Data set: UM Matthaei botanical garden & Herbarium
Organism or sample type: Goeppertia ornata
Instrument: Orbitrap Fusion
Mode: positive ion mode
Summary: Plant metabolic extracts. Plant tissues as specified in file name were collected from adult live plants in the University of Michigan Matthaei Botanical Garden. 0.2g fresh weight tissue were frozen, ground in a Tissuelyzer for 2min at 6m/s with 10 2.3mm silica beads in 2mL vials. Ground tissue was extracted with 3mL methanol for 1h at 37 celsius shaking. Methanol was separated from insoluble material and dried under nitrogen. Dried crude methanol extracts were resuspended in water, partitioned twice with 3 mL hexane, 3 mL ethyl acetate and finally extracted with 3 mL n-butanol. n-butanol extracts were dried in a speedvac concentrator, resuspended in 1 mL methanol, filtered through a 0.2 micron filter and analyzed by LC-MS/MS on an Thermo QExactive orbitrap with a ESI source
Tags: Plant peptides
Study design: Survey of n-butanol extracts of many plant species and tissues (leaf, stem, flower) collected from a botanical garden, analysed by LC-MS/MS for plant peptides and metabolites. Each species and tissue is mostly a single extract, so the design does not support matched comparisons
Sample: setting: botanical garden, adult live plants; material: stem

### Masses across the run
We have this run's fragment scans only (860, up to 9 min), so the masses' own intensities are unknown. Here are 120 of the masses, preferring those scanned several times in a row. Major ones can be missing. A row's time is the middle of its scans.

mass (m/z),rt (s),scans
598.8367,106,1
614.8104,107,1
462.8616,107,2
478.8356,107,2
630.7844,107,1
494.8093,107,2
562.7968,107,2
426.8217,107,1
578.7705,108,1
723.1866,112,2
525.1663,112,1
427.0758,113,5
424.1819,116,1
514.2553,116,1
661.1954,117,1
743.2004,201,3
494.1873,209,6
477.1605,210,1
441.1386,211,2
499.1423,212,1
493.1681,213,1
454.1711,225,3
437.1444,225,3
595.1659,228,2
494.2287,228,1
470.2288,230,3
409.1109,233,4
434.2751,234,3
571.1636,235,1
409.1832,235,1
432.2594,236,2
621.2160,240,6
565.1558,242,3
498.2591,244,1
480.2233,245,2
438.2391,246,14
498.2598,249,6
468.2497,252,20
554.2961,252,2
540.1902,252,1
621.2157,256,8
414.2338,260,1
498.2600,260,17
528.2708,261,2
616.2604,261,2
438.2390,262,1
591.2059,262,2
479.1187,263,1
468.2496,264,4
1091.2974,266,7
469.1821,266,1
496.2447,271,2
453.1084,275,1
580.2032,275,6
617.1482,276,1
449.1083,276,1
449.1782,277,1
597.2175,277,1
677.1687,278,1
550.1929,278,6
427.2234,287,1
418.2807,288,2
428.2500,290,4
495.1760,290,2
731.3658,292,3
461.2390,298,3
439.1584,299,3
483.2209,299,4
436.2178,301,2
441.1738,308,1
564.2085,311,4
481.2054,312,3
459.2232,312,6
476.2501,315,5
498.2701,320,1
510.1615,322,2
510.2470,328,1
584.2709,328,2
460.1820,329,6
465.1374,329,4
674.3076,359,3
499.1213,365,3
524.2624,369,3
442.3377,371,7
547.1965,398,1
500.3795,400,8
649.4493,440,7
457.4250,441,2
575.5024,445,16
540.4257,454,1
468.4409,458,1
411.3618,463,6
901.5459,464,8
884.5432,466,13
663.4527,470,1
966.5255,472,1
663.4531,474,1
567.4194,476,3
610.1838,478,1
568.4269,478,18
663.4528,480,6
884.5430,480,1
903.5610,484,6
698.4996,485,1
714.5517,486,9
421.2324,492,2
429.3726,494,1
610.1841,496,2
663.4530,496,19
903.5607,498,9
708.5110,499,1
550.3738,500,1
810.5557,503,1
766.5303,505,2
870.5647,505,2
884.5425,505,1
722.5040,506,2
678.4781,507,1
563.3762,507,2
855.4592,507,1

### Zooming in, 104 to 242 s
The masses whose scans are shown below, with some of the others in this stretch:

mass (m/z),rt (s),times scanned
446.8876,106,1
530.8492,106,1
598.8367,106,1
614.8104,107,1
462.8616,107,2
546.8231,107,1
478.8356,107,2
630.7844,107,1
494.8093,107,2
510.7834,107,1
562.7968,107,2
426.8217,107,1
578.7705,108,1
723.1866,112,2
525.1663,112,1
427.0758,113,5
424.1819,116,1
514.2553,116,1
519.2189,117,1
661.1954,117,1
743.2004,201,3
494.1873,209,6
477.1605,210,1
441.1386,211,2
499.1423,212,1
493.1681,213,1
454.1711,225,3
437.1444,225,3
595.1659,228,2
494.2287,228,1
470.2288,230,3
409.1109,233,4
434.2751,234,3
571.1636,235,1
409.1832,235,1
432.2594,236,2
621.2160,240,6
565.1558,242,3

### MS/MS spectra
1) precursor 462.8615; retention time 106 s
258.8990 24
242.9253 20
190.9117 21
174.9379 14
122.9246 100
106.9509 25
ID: Reads as inorganic or metal-containing ion. (p = 0.80)

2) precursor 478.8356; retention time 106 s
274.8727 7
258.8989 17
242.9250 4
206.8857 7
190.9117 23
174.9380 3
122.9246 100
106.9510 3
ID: Reads as inorganic or metal-containing ion. (p = 0.80)

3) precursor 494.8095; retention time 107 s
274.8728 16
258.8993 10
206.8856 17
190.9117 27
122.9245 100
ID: Reads as inorganic or metal-containing ion. (p = 0.80)

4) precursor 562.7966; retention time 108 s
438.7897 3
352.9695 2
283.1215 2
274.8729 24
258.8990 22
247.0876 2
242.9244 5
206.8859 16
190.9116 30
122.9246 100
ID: Reads as inorganic or metal-containing ion. (p = 0.80)

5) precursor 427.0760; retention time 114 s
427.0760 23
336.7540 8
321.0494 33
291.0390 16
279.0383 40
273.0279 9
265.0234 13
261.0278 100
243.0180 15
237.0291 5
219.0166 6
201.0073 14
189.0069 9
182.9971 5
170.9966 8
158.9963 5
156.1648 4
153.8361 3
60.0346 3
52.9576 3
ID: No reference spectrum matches. No formula scored well. Losses from the precursor: C6H10O5 to 265.0234.

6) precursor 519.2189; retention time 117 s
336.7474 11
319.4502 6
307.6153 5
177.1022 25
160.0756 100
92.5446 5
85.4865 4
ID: Ion formula C25H36NaO10+; adduct and structure open. This ion alone may not settle the call. Much of the strong signal is not assigned to this ion.

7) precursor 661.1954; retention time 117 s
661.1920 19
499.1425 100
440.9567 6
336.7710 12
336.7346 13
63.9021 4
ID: Best ion formula, uncertain: C26H38NaO18+. (p = 0.59).
Peak assignments: 499.1425 = C20H28NaO13+ | 661.1920 = C26H38NaO18+ (precursor)

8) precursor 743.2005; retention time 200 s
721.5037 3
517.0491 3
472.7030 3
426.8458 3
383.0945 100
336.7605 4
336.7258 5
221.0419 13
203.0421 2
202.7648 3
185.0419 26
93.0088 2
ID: Best ion formula, uncertain: C30H40NaO20+. (p = 0.90).
Peak assignments: 185.0419 = C6H10NaO5+ | 221.0419 = C9H10NaO5+ | 383.0945 = C15H20NaO10+

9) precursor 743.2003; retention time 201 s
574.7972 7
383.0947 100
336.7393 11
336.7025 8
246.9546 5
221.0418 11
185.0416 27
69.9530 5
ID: Best ion formula, uncertain: C30H40NaO20+. (p = 0.90).
Peak assignments: 185.0416 = C6H10NaO5+ | 221.0418 = C9H10NaO5+ | 383.0947 = C15H20NaO10+

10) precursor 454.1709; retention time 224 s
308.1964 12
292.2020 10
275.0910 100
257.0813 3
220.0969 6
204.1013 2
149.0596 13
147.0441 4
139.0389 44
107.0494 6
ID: Likely OCC1OC(Oc2cc(O)c3c(c2)OC(c2ccc(O)cc2)C(O)C3)C(O)C(O)C1O or a close isomer (C21H24O10, [M+NH4]+). (p = 0.86). Likely class: Flavonoids.
Peak assignments: 107.0494 = C7H7O+ | 139.0389 = C7H7O3+ | 149.0596 = C9H9O2+ | 220.0969 = C12H14NO3+ | 275.0910 = C15H15O5+
Chance of each structure for C21H24O10 [M+NH4]+: OCC1OC(Oc2cc(O)c3c(c2)OC(c2ccc(O)cc2)C(O)C3)C(O)C(O)C1O, p=0.24 | O=C(Cc1ccc(O)cc1)Cc1c(O)cc(O)cc1OC1OC(CO)C(O)C(O)C1O, p=0.04 | none of these, p=0.72

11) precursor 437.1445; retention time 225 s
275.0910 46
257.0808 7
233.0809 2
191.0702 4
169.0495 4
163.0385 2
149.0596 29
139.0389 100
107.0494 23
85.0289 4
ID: Comes out with scan 10, and the two masses fit one molecule, C21H24O10, as [M+NH4]+ there and [M+H]+ here. [M+H]+ of C21H24O10: OCC1OC(Oc2cc(O)c3c(c2)OC(c2ccc(O)cc2)C(O)C3)C(O)C(O)C1O, or an isomer much like it. (p = 0.94).
Peak assignments: 85.0289 = C4H5O2+ | 107.0494 = C7H7O+ | 139.0389 = C7H7O3+ | 149.0596 = C9H9O2+ | 191.0702 = C11H11O3+ | 257.0808 = C15H13O4+ | 275.0910 = C15H15O5+
Chance of each structure for C21H24O10 [M+H]+: OCC1OC(Oc2cc(O)c3c(c2)OC(c2ccc(O)cc2)C(O)C3)C(O)C(O)C1O, p=0.39 | epiafzelechin 3-o-beta-d-allopyranoside, OCC1OC(OC2Cc3c(O)cc(O)cc3OC2c2ccc(O)cc2)C(O)C(O)C1O, p=0.07 | OCC1OC(Oc2cc(O)cc3c2CC(O)C(c2ccc(O)cc2)O3)C(O)C(O)C1O, p=0.04 | OCC1OC(Oc2ccc(C3Oc4cc(O)cc(O)c4CC3O)cc2)C(O)C(O)C1O, p=0.04 | none of these, p=0.46

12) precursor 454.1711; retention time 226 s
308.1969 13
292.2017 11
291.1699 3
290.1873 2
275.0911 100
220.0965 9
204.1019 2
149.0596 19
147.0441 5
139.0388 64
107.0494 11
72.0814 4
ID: Likely OCC1OC(Oc2cc(O)c3c(c2)OC(c2ccc(O)cc2)C(O)C3)C(O)C(O)C1O or a close isomer (C21H24O10, [M+NH4]+). (p = 0.86).
Peak assignments: 107.0494 = C7H7O+ | 139.0388 = C7H7O3+ | 147.0441 = C9H7O2+ | 149.0596 = C9H9O2+ | 220.0965 = C12H14NO3+ | 275.0911 = C15H15O5+
Chance of each structure for C21H24O10 [M+NH4]+: OCC1OC(Oc2cc(O)c3c(c2)OC(c2ccc(O)cc2)C(O)C3)C(O)C(O)C1O, p=0.24 | O=C(Cc1ccc(O)cc1)Cc1c(O)cc(O)cc1OC1OC(CO)C(O)C(O)C1O, p=0.04 | none of these, p=0.72

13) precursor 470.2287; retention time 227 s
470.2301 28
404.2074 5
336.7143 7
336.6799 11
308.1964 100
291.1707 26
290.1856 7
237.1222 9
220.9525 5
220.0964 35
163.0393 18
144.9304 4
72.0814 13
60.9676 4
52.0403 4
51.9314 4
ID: Tentatively NCCCN(CCCCNC(=O)C=Cc1ccc(O)c(O)c1)C(=O)C=Cc1ccc(O)c(O)c1 or a related isomer (C25H31N3O6, [M+H]+). (p = 0.52).
Peak assignments: 72.0814 = C4H10N+ | 163.0393 = C9H7O3+ | 220.0964 = C12H14NO3+ | 290.1856 = C16H24N3O2+ | 291.1707 = C16H23N2O3+ | 308.1964 = C16H26N3O3+ | 404.2074 = C22H30NO6+ | 470.2301 = C25H32N3O6+ (precursor)

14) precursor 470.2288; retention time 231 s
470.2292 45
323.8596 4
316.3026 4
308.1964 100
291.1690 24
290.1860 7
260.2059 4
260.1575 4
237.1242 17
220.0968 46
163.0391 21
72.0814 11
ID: Tentatively NCCCN(CCCCNC(=O)C=Cc1ccc(O)c(O)c1)C(=O)C=Cc1ccc(O)c(O)c1 or a related isomer (C25H31N3O6, [M+H]+). (p = 0.52).
Peak assignments: 72.0814 = C4H10N+ | 163.0391 = C9H7O3+ | 220.0968 = C12H14NO3+ | 237.1242 = C12H17N2O3+ | 290.1860 = C16H24N3O2+ | 308.1964 = C16H26N3O3+ | 470.2292 = C25H32N3O6+ (precursor)

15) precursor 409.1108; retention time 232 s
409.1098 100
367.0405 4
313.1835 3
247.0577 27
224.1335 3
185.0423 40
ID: Likely formula C17H22O10 ([M+Na]+, ion C17H22NaO10+). (p = 0.70).
Peak assignments: 185.0423 = C6H10NaO5+ | 247.0577 = C11H12NaO5+ | 409.1098 = C17H22NaO10+ (precursor)
Chance of each structure for C17H22O10 [M+Na]+: Sinapic acid O-glucoside, COc1cc(C=CC(=O)O)cc(OC)c1OC1OC(CO)C(O)C(O)C1O, p=0.12 | Sinapoylhexoside, COc1cc(C=CC(=O)OC2OC(CO)C(O)C(O)C2O)cc(OC)c1O, p=0.08 | COOc1ccc(C=CC(=O)OC2OC(CO)C(O)C(O)C2O)cc1OC, p=0.06 | none of these, p=0.74

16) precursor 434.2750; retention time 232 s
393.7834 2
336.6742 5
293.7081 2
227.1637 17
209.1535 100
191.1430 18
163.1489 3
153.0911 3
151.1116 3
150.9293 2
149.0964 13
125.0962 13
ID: Likely formula C21H36O8 ([M+NH4]+, ion C21H40NO8+). (p = 0.82).
Peak assignments: 125.0962 = C8H13O+ | 149.0964 = C10H13O+ | 191.1430 = C13H19O+ | 209.1535 = C13H21O2+ | 227.1637 = C13H23O3+

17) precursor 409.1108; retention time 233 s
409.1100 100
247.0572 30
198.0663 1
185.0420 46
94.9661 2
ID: Likely formula C17H22O10 ([M+Na]+, ion C17H22NaO10+). (p = 0.75).
Peak assignments: 185.0420 = C6H10NaO5+ | 247.0572 = C11H12NaO5+ | 409.1100 = C17H22NaO10+ (precursor)
Chance of each structure for C17H22O10 [M+Na]+: Sinapic acid O-glucoside, COc1cc(C=CC(=O)O)cc(OC)c1OC1OC(CO)C(O)C(O)C1O, p=0.12 | Sinapoylhexoside, COc1cc(C=CC(=O)OC2OC(CO)C(O)C(O)C2O)cc(OC)c1O, p=0.07 | COOc1ccc(C=CC(=O)OC2OC(CO)C(O)C(O)C2O)cc1OC, p=0.05 | none of these, p=0.76

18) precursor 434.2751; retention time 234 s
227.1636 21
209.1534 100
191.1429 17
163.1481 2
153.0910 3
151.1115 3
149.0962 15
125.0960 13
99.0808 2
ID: Likely formula C21H36O8 ([M+NH4]+, ion C21H40NO8+). (p = 0.82).
Peak assignments: 125.0960 = C8H13O+ | 149.0962 = C10H13O+ | 191.1429 = C13H19O+ | 209.1534 = C13H21O2+ | 227.1636 = C13H23O3+

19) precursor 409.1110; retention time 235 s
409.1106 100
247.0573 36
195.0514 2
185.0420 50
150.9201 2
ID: Likely formula C17H22O10 ([M+Na]+, ion C17H22NaO10+). (p = 0.72).
Peak assignments: 185.0420 = C6H10NaO5+ | 247.0573 = C11H12NaO5+ | 409.1106 = C17H22NaO10+ (precursor)
Chance of each structure for C17H22O10 [M+Na]+: COOc1ccc(C=CC(=O)OC2OC(CO)C(O)C(O)C2O)cc1OC, p=0.07 | Sinapic acid O-glucoside, COc1cc(C=CC(=O)O)cc(OC)c1OC1OC(CO)C(O)C(O)C1O, p=0.06 | Sinapoylhexoside, COc1cc(C=CC(=O)OC2OC(CO)C(O)C(O)C2O)cc(OC)c1O, p=0.05 | none of these, p=0.82

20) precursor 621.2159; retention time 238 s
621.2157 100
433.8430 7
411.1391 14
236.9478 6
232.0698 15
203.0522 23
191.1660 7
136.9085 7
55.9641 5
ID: Best ion formula, uncertain: C28H38NaO14+.

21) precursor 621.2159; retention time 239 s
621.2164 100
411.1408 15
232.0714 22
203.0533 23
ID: Tentatively COc1cc(C(OC2OC(CO)C(O)C(O)C2O)C(CO)Oc2c(OC)cc(C=CCO)cc2OC)cc(OC)c1O or a related isomer (C28H38O14, [M+Na]+). (p = 0.51).
Peak assignments: 203.0533 = C6H12NaO6+ | 232.0714 = C11H13NaO4+• | 411.1408 = C21H24NaO7+ | 621.2164 = C28H38NaO14+ (precursor)
Chance of each structure for C28H38O14 [M+Na]+: COc1cc(C(OC2OC(CO)C(O)C(O)C2O)C(CO)Oc2c(OC)cc(C=CCO)cc2OC)cc(OC)c1O, p=0.41 | COc1cc(C(O)C(COC2OC(CO)C(O)C(O)C2O)Oc2c(OC)cc(CC=CO)cc2OC)cc(OC)c1O, p=0.10 | COc1cc(C(O)C(COC2C(O)OC(CO)C(O)C2O)Oc2c(OC)cc(C=CCO)cc2OC)cc(OC)c1O, p=0.04 | none of these, p=0.45

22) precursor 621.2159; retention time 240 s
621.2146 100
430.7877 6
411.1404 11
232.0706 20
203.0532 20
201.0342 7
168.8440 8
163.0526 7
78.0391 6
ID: Tentatively COc1cc(C(OC2OC(CO)C(O)C(O)C2O)C(CO)Oc2c(OC)cc(C=CCO)cc2OC)cc(OC)c1O or a related isomer (C28H38O14, [M+Na]+). (p = 0.51).
Peak assignments: 203.0532 = C6H12NaO6+ | 232.0706 = C11H13NaO4+• | 411.1404 = C21H24NaO7+ | 621.2146 = C28H38NaO14+ (precursor)
Chance of each structure for C28H38O14 [M+Na]+: COc1cc(C(OC2OC(CO)C(O)C(O)C2O)C(CO)Oc2c(OC)cc(C=CCO)cc2OC)cc(OC)c1O, p=0.41 | COc1cc(C(O)C(COC2OC(CO)C(O)C(O)C2O)Oc2c(OC)cc(CC=CO)cc2OC)cc(OC)c1O, p=0.10 | COc1cc(C(O)C(COC2C(O)OC(CO)C(O)C2O)Oc2c(OC)cc(C=CCO)cc2OC)cc(OC)c1O, p=0.04 | none of these, p=0.45

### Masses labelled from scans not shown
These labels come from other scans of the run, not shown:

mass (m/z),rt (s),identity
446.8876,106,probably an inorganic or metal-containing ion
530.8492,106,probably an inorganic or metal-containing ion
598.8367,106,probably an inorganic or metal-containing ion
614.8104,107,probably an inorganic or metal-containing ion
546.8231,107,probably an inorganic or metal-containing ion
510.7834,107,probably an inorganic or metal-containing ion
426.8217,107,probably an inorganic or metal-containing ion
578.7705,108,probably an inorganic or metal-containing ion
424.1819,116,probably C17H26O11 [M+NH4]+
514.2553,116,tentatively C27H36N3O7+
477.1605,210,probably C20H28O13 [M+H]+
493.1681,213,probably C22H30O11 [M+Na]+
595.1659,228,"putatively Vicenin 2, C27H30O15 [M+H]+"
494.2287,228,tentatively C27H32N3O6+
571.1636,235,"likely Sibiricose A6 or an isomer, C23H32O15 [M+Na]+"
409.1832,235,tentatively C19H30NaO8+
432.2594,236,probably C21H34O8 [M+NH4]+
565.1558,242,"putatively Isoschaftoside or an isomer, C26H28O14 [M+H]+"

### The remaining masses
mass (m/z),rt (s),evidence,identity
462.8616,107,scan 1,probably an inorganic or metal-containing ion
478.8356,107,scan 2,probably an inorganic or metal-containing ion
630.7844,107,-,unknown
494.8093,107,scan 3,probably an inorganic or metal-containing ion
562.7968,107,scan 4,probably an inorganic or metal-containing ion
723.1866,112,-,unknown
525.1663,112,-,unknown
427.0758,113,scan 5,unknown
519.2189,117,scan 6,probably C25H36NaO10+ (the spectrum may be mixed)
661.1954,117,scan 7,tentatively C26H38NaO18+
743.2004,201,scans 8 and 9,tentatively C30H40NaO20+
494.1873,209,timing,probably [M+NH4]+ of the molecule that gives 477.1605 (C20H28O13)
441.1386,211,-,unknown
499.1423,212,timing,probably [M+Na]+ of the molecule that gives 477.1605 (C20H28O13)
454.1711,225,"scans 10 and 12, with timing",probably [M+NH4]+ of the molecule that gives 437.1444 (C21H24O10)
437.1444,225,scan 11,"OCC1OC(Oc2cc(O)c3c(c2)OC(c2ccc(O)cc2)C(O)C3)C(O)C(O)C1O or an isomer, C21H24O10 [M+H]+"
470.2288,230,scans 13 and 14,"tentatively NCCCN(CCCCNC(=O)C=Cc1ccc(O)c(O)c1)C(=O)C=Cc1ccc(O)c(O)c1 or an isomer, C25H31N3O6 [M+H]+"
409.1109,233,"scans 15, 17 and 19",probably C17H22O10 [M+Na]+
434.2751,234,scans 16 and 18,probably C21H36O8 [M+NH4]+
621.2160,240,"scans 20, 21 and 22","tentatively COc1cc(C(OC2OC(CO)C(O)C(O)C2O)C(CO)Oc2c(OC)cc(C=CCO)cc2OC)cc(OC)c1O or an isomer, C28H38O14 [M+Na]+"

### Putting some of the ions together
- At 210 s, 3 masses probably come from one molecule, C20H28O13: 477.1605 [M+H]+, 499.1423 [M+Na]+ and 494.1873 [M+NH4]+.
- At 225 s, 2 masses probably come from one molecule, OCC1OC(Oc2cc(O)c3c(c2)OC(c2ccc(O)cc2)C(O)C3)C(O)C(O)C1O or an isomer (C21H24O10): 437.1444 [M+H]+ and 454.1711 [M+NH4]+.